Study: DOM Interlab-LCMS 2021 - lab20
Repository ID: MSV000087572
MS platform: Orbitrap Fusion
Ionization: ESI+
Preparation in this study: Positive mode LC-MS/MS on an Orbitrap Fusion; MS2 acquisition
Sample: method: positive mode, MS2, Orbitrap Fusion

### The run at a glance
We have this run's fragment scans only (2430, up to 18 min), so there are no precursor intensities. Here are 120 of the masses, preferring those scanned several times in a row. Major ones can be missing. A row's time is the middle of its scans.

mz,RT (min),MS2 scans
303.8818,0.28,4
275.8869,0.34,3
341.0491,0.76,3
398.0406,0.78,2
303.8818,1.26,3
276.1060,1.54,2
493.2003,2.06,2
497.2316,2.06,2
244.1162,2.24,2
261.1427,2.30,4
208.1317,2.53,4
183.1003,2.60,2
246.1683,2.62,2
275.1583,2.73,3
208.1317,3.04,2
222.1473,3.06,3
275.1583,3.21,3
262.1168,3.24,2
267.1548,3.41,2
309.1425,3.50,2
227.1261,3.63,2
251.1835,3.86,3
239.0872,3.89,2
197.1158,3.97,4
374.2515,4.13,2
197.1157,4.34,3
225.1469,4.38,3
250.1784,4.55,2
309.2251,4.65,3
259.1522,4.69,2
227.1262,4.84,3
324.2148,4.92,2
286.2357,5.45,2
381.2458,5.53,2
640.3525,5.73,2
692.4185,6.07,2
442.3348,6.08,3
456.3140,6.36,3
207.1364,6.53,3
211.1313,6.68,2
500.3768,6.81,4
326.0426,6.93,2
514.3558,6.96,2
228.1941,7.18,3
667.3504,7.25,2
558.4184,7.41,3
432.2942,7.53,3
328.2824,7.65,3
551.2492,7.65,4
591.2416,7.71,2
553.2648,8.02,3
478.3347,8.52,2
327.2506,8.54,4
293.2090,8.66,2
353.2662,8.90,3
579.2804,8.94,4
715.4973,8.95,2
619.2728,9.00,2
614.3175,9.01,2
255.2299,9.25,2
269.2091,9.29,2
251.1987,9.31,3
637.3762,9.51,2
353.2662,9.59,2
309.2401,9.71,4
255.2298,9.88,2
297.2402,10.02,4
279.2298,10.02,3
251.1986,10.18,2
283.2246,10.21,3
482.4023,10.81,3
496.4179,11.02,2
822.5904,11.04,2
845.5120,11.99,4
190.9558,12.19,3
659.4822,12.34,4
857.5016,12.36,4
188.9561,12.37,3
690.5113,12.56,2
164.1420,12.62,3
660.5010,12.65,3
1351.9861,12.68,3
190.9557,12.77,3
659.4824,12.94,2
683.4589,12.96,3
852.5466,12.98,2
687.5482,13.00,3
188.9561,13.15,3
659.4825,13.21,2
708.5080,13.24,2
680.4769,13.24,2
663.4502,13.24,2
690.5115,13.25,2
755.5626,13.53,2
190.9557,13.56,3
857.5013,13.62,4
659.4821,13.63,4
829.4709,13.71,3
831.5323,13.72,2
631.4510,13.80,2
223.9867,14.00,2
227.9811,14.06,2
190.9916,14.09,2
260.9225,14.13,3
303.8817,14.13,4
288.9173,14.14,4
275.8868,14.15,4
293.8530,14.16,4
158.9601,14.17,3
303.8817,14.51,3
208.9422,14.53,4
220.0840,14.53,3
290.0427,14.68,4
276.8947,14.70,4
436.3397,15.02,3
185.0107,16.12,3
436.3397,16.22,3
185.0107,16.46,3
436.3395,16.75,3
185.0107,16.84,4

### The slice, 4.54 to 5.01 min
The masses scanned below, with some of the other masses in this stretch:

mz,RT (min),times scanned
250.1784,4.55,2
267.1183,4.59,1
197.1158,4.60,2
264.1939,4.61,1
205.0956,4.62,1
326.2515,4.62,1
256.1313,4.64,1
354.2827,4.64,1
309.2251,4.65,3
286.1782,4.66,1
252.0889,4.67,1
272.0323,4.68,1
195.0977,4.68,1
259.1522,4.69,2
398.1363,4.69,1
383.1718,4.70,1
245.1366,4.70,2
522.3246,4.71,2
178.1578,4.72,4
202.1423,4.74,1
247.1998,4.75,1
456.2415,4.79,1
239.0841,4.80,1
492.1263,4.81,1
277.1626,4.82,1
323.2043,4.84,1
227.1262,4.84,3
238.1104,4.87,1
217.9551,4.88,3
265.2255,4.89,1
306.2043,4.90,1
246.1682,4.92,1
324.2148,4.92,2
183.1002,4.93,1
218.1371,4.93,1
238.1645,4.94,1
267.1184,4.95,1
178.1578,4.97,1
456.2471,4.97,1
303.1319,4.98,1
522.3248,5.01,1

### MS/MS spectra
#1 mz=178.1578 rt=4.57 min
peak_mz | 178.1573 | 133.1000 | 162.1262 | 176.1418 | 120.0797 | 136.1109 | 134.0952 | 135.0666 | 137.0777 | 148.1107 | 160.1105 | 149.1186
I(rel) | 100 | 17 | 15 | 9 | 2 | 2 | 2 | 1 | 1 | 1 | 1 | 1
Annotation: C12H20N+; most likely C12H19N as [M+H]+. No structure assigned. Confidence 0.98. Likely class: Benzene and substituted derivatives.
Chance of each structure for C12H19N [M+H]+: 2,6-Diisopropylaniline, CC(C)c1cccc(C(C)C)c1N: 0.31 | something else: 0.69
Assigned peaks: m/z 178.1573 C12H20N+ (precursor) | m/z 162.1262 C11H16N+ loss of CH4 | m/z 148.1107 C10H14N+ loss of C2H6 | m/z 136.1109 C9H14N+ loss of C3H6 | m/z 134.0952 C9H12N+ loss of C3H8 | m/z 133.1000 C10H13+ loss of C2H7N | m/z 120.0797 C8H10N+ loss of C4H10

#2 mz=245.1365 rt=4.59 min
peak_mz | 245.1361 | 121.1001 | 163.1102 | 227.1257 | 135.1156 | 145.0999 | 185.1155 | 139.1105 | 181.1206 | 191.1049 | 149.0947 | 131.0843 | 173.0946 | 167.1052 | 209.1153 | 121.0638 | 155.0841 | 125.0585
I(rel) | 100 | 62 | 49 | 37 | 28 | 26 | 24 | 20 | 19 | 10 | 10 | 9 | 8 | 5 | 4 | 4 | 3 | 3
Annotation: Ion formula C12H21O5+; adduct and structure open. Another ion of the same compound would help confirm this. Confidence 0.98.
Assigned peaks: m/z 245.1361 C12H21O5+ (precursor) | m/z 227.1257 C12H19O4+ loss of H2O | m/z 209.1153 C12H17O3+ loss of 2 H2O | m/z 191.1049 C12H15O2+ loss of 3 H2O | m/z 185.1155 C10H17O3+ loss of C2H4O2 | m/z 181.1206 C11H17O2+ loss of CH2O2 + H2O | m/z 173.0946 C12H13O+ | m/z 167.1052 C10H15O2+ loss of C2H6O3 | m/z 163.1102 C11H15O+ | m/z 155.0841 C12H11+ | m/z 149.0947 C10H13O+ | m/z 145.0999 C11H13+ | m/z 139.1105 C9H15O+ | m/z 135.1156 C10H15+ | m/z 131.0843 C10H11+ | m/z 125.0585 C7H9O2+ | m/z 121.1001 C9H13+ | m/z 121.0638 C8H9O+

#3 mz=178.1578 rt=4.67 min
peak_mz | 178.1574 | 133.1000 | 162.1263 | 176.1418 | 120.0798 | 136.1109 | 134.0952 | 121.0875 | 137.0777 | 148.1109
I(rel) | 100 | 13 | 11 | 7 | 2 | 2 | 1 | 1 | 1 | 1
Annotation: C12H20N+; most likely C12H19N as [M+H]+. No structure assigned. Confidence 0.98. Likely class: Benzene and substituted derivatives.
Chance of each structure for C12H19N [M+H]+: 2,6-Diisopropylaniline, CC(C)c1cccc(C(C)C)c1N: 0.31 | something else: 0.69
Assigned peaks: m/z 178.1574 C12H20N+ (precursor) | m/z 162.1263 C11H16N+ loss of CH4 | m/z 148.1109 C10H14N+ loss of C2H6 | m/z 136.1109 C9H14N+ loss of C3H6 | m/z 134.0952 C9H12N+ loss of C3H8 | m/z 133.1000 C10H13+ loss of C2H7N | m/z 120.0798 C8H10N+ loss of C4H10

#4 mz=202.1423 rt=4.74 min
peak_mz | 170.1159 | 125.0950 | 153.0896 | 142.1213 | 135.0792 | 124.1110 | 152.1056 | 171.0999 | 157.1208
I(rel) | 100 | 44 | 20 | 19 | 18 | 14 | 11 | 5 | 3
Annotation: Ion formula C10H20NO3+; adduct and structure open. Confidence 1.00. Likely class: Fatty Acyls.
Assigned peaks: m/z 171.0999 C9H15O3+ loss of CH5N | m/z 170.1159 C9H16NO2+ loss of CH4O | m/z 153.0896 C9H13O2+ | m/z 152.1056 C9H14NO+ | m/z 142.1213 C8H16NO+ loss of C2H4O2 | m/z 135.0792 C9H11O+ | m/z 125.0950 C8H13O+ loss of C2H7NO2 | m/z 124.1110 C8H14N+ loss of C2H6O3

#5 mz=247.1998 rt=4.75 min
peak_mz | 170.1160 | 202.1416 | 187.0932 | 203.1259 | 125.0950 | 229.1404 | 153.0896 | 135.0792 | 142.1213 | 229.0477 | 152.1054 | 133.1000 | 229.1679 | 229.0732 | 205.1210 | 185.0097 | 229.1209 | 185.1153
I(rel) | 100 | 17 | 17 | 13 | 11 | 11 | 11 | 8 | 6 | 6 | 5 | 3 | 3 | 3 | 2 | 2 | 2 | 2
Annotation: Losses from the precursor: C2H7N to 202.1416. Small ions: 142.1213 C8H16NO+. Ranked ion formulas (unconfirmed): C12H27N2O3+, score 0.37.

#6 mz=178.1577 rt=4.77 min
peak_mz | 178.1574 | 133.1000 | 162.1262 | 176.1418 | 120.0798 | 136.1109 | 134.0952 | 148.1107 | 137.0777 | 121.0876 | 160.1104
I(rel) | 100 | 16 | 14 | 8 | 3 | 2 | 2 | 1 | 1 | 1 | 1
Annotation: C12H20N+; most likely C12H19N as [M+H]+. No structure assigned. Confidence 0.98. Likely class: Benzene and substituted derivatives.
Chance of each structure for C12H19N [M+H]+: 2,6-Diisopropylaniline, CC(C)c1cccc(C(C)C)c1N: 0.31 | something else: 0.69
Assigned peaks: m/z 178.1574 C12H20N+ (precursor) | m/z 162.1262 C11H16N+ loss of CH4 | m/z 148.1107 C10H14N+ loss of C2H6 | m/z 136.1109 C9H14N+ loss of C3H6 | m/z 134.0952 C9H12N+ loss of C3H8 | m/z 133.1000 C10H13+ loss of C2H7N | m/z 120.0798 C8H10N+ loss of C4H10

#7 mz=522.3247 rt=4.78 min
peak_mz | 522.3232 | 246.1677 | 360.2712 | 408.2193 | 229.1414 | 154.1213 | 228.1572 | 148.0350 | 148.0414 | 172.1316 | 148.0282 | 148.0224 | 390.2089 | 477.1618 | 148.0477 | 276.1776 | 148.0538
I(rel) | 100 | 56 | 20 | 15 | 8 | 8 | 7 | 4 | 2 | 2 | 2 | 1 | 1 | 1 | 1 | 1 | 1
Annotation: Ranked ion formulas (unconfirmed): C25H48NO10+, score 0.57; C26H52NO5S2+, score 0.12. If right, neutral C25H47NO10, [M+H]+. If C25H48NO10+: assigned product ions: 408.2193 C18H34NO9+, 360.2712 C19H38NO5+, 246.1677 C12H24NO4+, 229.1414 C12H21O4+, 228.1572 C12H22NO3+, 154.1213 C9H16NO+.

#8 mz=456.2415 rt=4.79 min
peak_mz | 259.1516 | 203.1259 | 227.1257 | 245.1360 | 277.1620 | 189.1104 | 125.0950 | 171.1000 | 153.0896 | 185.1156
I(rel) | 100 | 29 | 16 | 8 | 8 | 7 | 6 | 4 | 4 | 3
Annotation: C19H38NO11+; most likely C19H34O11 as [M+NH4]+. No structure assigned. Confidence 1.00. Likely class: Glycerolipids.
Assigned peaks: m/z 277.1620 C13H25O6+ | m/z 259.1516 C13H23O5+ | m/z 245.1360 C12H21O5+ | m/z 227.1257 C12H19O4+ | m/z 203.1259 C10H19O4+ | m/z 189.1104 C9H17O4+ | m/z 125.0950 C8H13O+

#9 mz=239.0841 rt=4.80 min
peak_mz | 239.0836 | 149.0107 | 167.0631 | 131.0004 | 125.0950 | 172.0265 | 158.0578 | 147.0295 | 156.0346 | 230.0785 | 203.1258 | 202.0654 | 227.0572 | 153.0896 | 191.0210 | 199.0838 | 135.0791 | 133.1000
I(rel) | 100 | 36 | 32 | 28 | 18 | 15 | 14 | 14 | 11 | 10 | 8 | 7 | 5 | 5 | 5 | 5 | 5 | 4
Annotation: Small ions: 153.0896 C9H13O2+, 135.0791 C9H11O+, 133.1000 C10H13+, 125.0950 C8H13O+.

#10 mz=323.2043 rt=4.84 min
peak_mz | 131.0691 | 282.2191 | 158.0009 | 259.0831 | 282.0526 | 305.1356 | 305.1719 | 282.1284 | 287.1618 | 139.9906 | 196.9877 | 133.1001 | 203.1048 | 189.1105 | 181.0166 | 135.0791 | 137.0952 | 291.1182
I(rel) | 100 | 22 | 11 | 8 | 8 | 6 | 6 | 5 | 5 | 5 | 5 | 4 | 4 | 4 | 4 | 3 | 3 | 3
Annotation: Small ions: 131.0691 C6H11O3+. Ranked ion formulas (unconfirmed): C15H31O7+, score 0.23.

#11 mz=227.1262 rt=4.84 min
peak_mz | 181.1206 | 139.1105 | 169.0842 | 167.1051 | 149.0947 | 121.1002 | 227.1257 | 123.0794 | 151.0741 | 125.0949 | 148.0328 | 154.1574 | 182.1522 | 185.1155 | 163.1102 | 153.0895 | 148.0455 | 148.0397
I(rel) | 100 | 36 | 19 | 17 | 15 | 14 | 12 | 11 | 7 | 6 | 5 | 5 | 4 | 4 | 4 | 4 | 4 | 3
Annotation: Ion formula C12H19O4+; adduct and structure open. Confidence 0.99.
Assigned peaks: m/z 227.1257 C12H19O4+ (precursor) | m/z 181.1206 C11H17O2+ loss of CH2O2 | m/z 169.0842 C9H13O3+ loss of C3H6O | m/z 167.1051 C10H15O2+ loss of C2H4O2 | m/z 151.0741 C9H11O2+ loss of C3H8O2 | m/z 149.0947 C10H13O+ loss of C2H6O3 | m/z 139.1105 C9H15O+ loss of C3H4O3 | m/z 125.0949 C8H13O+ | m/z 123.0794 C8H11O+ | m/z 121.1002 C9H13+

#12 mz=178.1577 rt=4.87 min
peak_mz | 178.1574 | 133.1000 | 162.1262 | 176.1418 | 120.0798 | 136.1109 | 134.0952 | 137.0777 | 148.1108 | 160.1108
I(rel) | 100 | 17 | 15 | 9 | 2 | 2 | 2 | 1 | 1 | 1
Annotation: C12H20N+; most likely C12H19N as [M+H]+. No structure assigned. Confidence 0.98. Likely class: Benzene and substituted derivatives.
Chance of each structure for C12H19N [M+H]+: 2,6-Diisopropylaniline, CC(C)c1cccc(C(C)C)c1N: 0.31 | something else: 0.69
Assigned peaks: m/z 178.1574 C12H20N+ (precursor) | m/z 162.1262 C11H16N+ loss of CH4 | m/z 148.1108 C10H14N+ loss of C2H6 | m/z 136.1109 C9H14N+ loss of C3H6 | m/z 134.0952 C9H12N+ loss of C3H8 | m/z 133.1000 C10H13+ loss of C2H7N | m/z 120.0798 C8H10N+ loss of C4H10

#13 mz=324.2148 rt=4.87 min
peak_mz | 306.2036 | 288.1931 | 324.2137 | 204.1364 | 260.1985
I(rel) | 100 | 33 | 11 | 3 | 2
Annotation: C18H30NO4+; most likely C18H29NO4 as [M+H]+. No structure assigned. Confidence 0.99.
Assigned peaks: m/z 324.2137 C18H30NO4+ (precursor) | m/z 306.2036 C18H28NO3+ loss of H2O | m/z 288.1931 C18H26NO2+ loss of 2 H2O

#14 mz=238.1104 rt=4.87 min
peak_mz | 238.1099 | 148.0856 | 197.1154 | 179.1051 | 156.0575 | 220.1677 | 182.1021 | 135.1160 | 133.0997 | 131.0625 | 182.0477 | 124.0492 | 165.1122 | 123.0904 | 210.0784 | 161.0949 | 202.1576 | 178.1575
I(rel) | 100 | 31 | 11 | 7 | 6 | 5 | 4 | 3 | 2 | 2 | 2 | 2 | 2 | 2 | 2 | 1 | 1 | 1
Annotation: Small ions: 165.1122 C8H13N4+, 148.0856 C8H10N3+, 135.1160 C10H15+, 133.0997 C10H13+, 123.0904 C7H11N2+.

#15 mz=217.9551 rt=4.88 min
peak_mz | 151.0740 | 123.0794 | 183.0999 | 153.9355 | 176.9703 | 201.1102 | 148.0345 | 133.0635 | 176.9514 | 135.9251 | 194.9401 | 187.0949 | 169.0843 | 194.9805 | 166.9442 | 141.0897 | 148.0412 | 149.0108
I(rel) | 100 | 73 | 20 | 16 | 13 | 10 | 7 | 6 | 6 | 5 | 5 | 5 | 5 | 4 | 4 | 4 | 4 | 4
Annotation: Reads as inorganic or metal-containing ion. This scan alone may not settle the call. Confidence 0.78.

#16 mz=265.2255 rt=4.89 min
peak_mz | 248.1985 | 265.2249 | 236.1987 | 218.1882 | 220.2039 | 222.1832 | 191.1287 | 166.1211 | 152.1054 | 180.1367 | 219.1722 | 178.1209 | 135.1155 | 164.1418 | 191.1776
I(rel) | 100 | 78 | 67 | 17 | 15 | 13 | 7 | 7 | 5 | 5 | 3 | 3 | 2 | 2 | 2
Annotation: Ion formula C16H29N2O+; adduct and structure open. Confidence 0.94.
Assigned peaks: m/z 265.2249 C16H29N2O+ (precursor) | m/z 248.1985 C16H26NO+ loss of NH3 | m/z 236.1987 C15H26NO+ loss of CH3N | m/z 222.1832 C14H24NO+ loss of C2H5N | m/z 220.2039 C15H26N+ loss of CH3NO | m/z 218.1882 C15H24N+ loss of CH5NO | m/z 180.1367 C11H18NO+ loss of C5H11N | m/z 166.1211 C10H16NO+ loss of C6H13N | m/z 152.1054 C9H14NO+

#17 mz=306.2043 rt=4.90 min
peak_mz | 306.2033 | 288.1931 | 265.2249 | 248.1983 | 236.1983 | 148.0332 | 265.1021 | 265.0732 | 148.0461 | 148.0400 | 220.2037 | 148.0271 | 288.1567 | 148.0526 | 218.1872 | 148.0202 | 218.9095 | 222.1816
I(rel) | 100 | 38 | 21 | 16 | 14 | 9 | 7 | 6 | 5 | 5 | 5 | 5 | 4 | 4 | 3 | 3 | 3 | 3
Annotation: Ion formula C18H28NO3+; adduct and structure open. Another ion of the same compound would help confirm this. Confidence 0.94.
Assigned peaks: m/z 306.2033 C18H28NO3+ (precursor) | m/z 288.1931 C18H26NO2+ loss of H2O | m/z 248.1983 C16H26NO+ loss of C2H2O2 | m/z 236.1983 C15H26NO+ loss of C3H2O2 | m/z 220.2037 C15H26N+ loss of C3H2O3

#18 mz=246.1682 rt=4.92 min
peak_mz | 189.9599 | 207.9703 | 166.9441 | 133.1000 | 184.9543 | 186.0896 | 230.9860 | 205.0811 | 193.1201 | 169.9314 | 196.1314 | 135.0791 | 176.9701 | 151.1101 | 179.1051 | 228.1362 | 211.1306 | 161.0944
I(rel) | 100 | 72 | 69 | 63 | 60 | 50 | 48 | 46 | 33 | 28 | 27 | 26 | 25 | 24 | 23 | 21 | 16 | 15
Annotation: Best ion formula, uncertain: C12H24NO4+. This spectrum alone may not be enough to confirm it.

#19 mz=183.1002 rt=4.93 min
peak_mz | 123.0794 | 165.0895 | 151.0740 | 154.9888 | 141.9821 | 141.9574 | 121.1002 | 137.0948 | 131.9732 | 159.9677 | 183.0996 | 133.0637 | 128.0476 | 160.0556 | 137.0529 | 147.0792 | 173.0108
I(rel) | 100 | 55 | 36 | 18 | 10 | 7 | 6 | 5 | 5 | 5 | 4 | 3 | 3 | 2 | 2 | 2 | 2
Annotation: Ion formula C10H15O3+; adduct and structure open. Confidence 1.00.
Assigned peaks: m/z 183.0996 C10H15O3+ (precursor) | m/z 165.0895 C10H13O2+ loss of H2O | m/z 151.0740 C9H11O2+ loss of CH4O | m/z 137.0948 C9H13O+ loss of CH2O2 | m/z 123.0794 C8H11O+ loss of C2H4O2 | m/z 121.1002 C9H13+ loss of CH2O3

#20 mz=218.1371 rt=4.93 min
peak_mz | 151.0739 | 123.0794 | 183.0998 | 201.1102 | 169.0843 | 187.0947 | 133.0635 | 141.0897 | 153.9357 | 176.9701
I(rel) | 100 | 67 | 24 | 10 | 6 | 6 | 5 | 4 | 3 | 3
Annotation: Ion formula C10H20NO4+; adduct and structure open. Confidence 1.00.
Assigned peaks: m/z 201.1102 C10H17O4+ loss of NH3 | m/z 187.0947 C9H15O4+ loss of CH5N | m/z 183.0998 C10H15O3+ loss of H2O + NH3 | m/z 169.0843 C9H13O3+ | m/z 151.0739 C9H11O2+ | m/z 133.0635 C9H9O+ | m/z 123.0794 C8H11O+

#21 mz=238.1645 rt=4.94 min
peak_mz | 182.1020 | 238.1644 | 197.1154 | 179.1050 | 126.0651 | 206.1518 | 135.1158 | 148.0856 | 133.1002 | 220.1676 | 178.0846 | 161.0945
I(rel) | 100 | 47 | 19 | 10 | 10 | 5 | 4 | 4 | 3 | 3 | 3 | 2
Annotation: C11H20N5O+; most likely C11H19N5O as [M+H]+. No structure assigned. Confidence 0.95. Likely class: Triazines.
Chance of each structure for C11H19N5O [M+H]+: COc1nc(NC2CC2)nc(NC(C)(C)C)n1: 0.48 | C=CCNc1nc(NC(C)(C)C)nc(OC)n1: 0.09 | something else: 0.43
Assigned peaks: m/z 238.1644 C11H20N5O+ (precursor) | m/z 182.1020 C7H12N5O+ loss of C4H8 | m/z 126.0651 C5H8N3O+

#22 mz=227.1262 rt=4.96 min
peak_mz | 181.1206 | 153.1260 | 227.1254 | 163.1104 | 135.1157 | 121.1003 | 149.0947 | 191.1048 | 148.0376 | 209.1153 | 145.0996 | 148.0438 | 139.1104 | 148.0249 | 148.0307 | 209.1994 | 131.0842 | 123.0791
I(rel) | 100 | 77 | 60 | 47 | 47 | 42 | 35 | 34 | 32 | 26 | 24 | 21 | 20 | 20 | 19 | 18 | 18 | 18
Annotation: C12H19O4+; most likely C12H18O4 as [M+H]+. No structure assigned. Confidence 0.92.
Assigned peaks: m/z 227.1254 C12H19O4+ (precursor) | m/z 209.1153 C12H17O3+ loss of H2O | m/z 191.1048 C12H15O2+ loss of 2 H2O | m/z 181.1206 C11H17O2+ loss of CH2O2 | m/z 163.1104 C11H15O+ loss of CH2O2 + H2O | m/z 153.1260 C10H17O+ loss of C2H2O3 | m/z 149.0947 C10H13O+ loss of C2H6O3 | m/z 145.0996 C11H13+ | m/z 139.1104 C9H15O+ loss of C3H4O3 | m/z 135.1157 C10H15+ loss of C2H4O4 | m/z 131.0842 C10H11+ | m/z 123.0791 C8H11O+ | m/z 121.1003 C9H13+

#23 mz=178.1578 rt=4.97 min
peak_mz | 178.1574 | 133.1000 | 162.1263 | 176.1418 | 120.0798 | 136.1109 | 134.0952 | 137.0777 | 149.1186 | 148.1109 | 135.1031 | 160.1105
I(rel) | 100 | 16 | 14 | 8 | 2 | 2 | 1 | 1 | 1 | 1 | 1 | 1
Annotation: C12H20N+; most likely C12H19N as [M+H]+. No structure assigned. Confidence 0.98. Likely class: Benzene and substituted derivatives.
Chance of each structure for C12H19N [M+H]+: 2,6-Diisopropylaniline, CC(C)c1cccc(C(C)C)c1N: 0.31 | something else: 0.69
Assigned peaks: m/z 178.1574 C12H20N+ (precursor) | m/z 162.1263 C11H16N+ loss of CH4 | m/z 148.1109 C10H14N+ loss of C2H6 | m/z 136.1109 C9H14N+ loss of C3H6 | m/z 134.0952 C9H12N+ loss of C3H8 | m/z 133.1000 C10H13+ loss of C2H7N | m/z 120.0798 C8H10N+ loss of C4H10

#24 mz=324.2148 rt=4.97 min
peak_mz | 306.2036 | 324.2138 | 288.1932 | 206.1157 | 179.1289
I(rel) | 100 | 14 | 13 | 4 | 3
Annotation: C18H30NO4+; most likely C18H29NO4 as [M+H]+. No structure assigned. Confidence 0.99.
Assigned peaks: m/z 324.2138 C18H30NO4+ (precursor) | m/z 306.2036 C18H28NO3+ loss of H2O | m/z 288.1932 C18H26NO2+ loss of 2 H2O | m/z 206.1157 C12H16NO2+

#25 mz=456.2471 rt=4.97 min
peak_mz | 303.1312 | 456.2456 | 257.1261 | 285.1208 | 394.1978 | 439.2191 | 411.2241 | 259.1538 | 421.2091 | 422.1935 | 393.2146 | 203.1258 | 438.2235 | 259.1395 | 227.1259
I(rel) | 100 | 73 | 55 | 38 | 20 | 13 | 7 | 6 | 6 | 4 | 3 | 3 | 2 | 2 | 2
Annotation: Ion formula C25H34N3O5+; adduct and structure open. Confidence 0.99.
Assigned peaks: m/z 456.2456 C25H34N3O5+ (precursor) | m/z 439.2191 C25H31N2O5+ loss of NH3 | m/z 421.2091 C25H29N2O4+ loss of H2O + NH3 | m/z 411.2241 C24H31N2O4+ loss of CH3NO | m/z 394.1978 C24H28NO4+ loss of CH6N2O | m/z 303.1312 C16H19N2O4+ | m/z 285.1208 C16H17N2O3+ | m/z 257.1261 C15H17N2O2+

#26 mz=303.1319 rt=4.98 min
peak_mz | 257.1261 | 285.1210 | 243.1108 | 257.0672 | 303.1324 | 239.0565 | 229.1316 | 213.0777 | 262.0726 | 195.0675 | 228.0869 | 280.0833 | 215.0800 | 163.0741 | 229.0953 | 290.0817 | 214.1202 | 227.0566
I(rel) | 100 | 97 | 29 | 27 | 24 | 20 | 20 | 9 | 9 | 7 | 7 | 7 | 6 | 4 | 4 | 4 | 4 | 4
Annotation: C16H19N2O4+; most likely C16H18N2O4 as [M+H]+. No structure assigned. Confidence 0.92.
Chance of each structure for C16H18N2O4 [M+H]+: C=CC1=C(C)C(=CC2=C(C)C(CCC(=O)O)C(=O)N2)NC1=O: 0.38 | C=CC1=C(C)C(=O)NC1=CC1=C(C)C(CCC(=O)O)C(=O)N1: 0.35 | something else: 0.27
Assigned peaks: m/z 303.1324 C16H19N2O4+ (precursor) | m/z 285.1210 C16H17N2O3+ loss of H2O | m/z 257.1261 C15H17N2O2+ loss of CH2O2 | m/z 243.1108 C14H15N2O2+ loss of C2H4O2 | m/z 239.0565 C14H9NO3+• | m/z 229.1316 C14H17N2O+ loss of C2H2O3 | m/z 215.0800 C12H11N2O2+ loss of C4H8O2 | m/z 163.0741 C10H11O2+

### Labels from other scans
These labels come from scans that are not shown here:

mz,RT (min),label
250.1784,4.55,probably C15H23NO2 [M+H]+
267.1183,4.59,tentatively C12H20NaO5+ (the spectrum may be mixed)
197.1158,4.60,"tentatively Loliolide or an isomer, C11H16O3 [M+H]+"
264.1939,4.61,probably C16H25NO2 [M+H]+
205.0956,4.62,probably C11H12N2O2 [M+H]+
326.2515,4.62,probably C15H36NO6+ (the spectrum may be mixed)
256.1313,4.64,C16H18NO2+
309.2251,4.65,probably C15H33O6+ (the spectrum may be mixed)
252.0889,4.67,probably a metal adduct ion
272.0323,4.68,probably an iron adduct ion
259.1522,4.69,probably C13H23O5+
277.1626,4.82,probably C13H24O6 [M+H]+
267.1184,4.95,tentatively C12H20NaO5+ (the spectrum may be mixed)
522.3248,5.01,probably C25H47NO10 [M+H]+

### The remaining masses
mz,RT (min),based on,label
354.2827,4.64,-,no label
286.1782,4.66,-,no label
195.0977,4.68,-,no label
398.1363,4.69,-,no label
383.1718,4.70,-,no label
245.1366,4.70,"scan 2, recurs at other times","probably C12H21O5+ (perhaps background, or a peak's tail)"
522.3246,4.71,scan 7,no label
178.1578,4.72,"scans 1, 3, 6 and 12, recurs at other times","probably C12H19N [M+H]+ (perhaps background, or a peak's tail)"
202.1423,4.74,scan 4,C10H20NO3+
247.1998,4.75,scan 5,no label
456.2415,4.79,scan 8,probably C19H34O11 [M+NH4]+
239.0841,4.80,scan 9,no label
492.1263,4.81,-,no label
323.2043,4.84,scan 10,no label
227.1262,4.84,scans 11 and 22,probably C12H18O4 [M+H]+
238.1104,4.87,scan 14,no label
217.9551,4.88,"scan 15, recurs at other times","probably an inorganic or metal-containing ion (perhaps background, or a peak's tail)"
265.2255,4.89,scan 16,C16H29N2O+
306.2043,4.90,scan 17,probably C18H28NO3+
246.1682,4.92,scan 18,tentatively C12H24NO4+
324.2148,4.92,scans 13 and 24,probably C18H29NO4 [M+H]+
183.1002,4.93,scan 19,C10H15O3+
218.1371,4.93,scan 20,C10H20NO4+
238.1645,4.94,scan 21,probably C11H19N5O [M+H]+
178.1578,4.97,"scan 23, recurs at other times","probably C12H19N [M+H]+ (perhaps background, or a peak's tail)"
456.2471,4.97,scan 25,C25H34N3O5+
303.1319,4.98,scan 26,probably C16H18N2O4 [M+H]+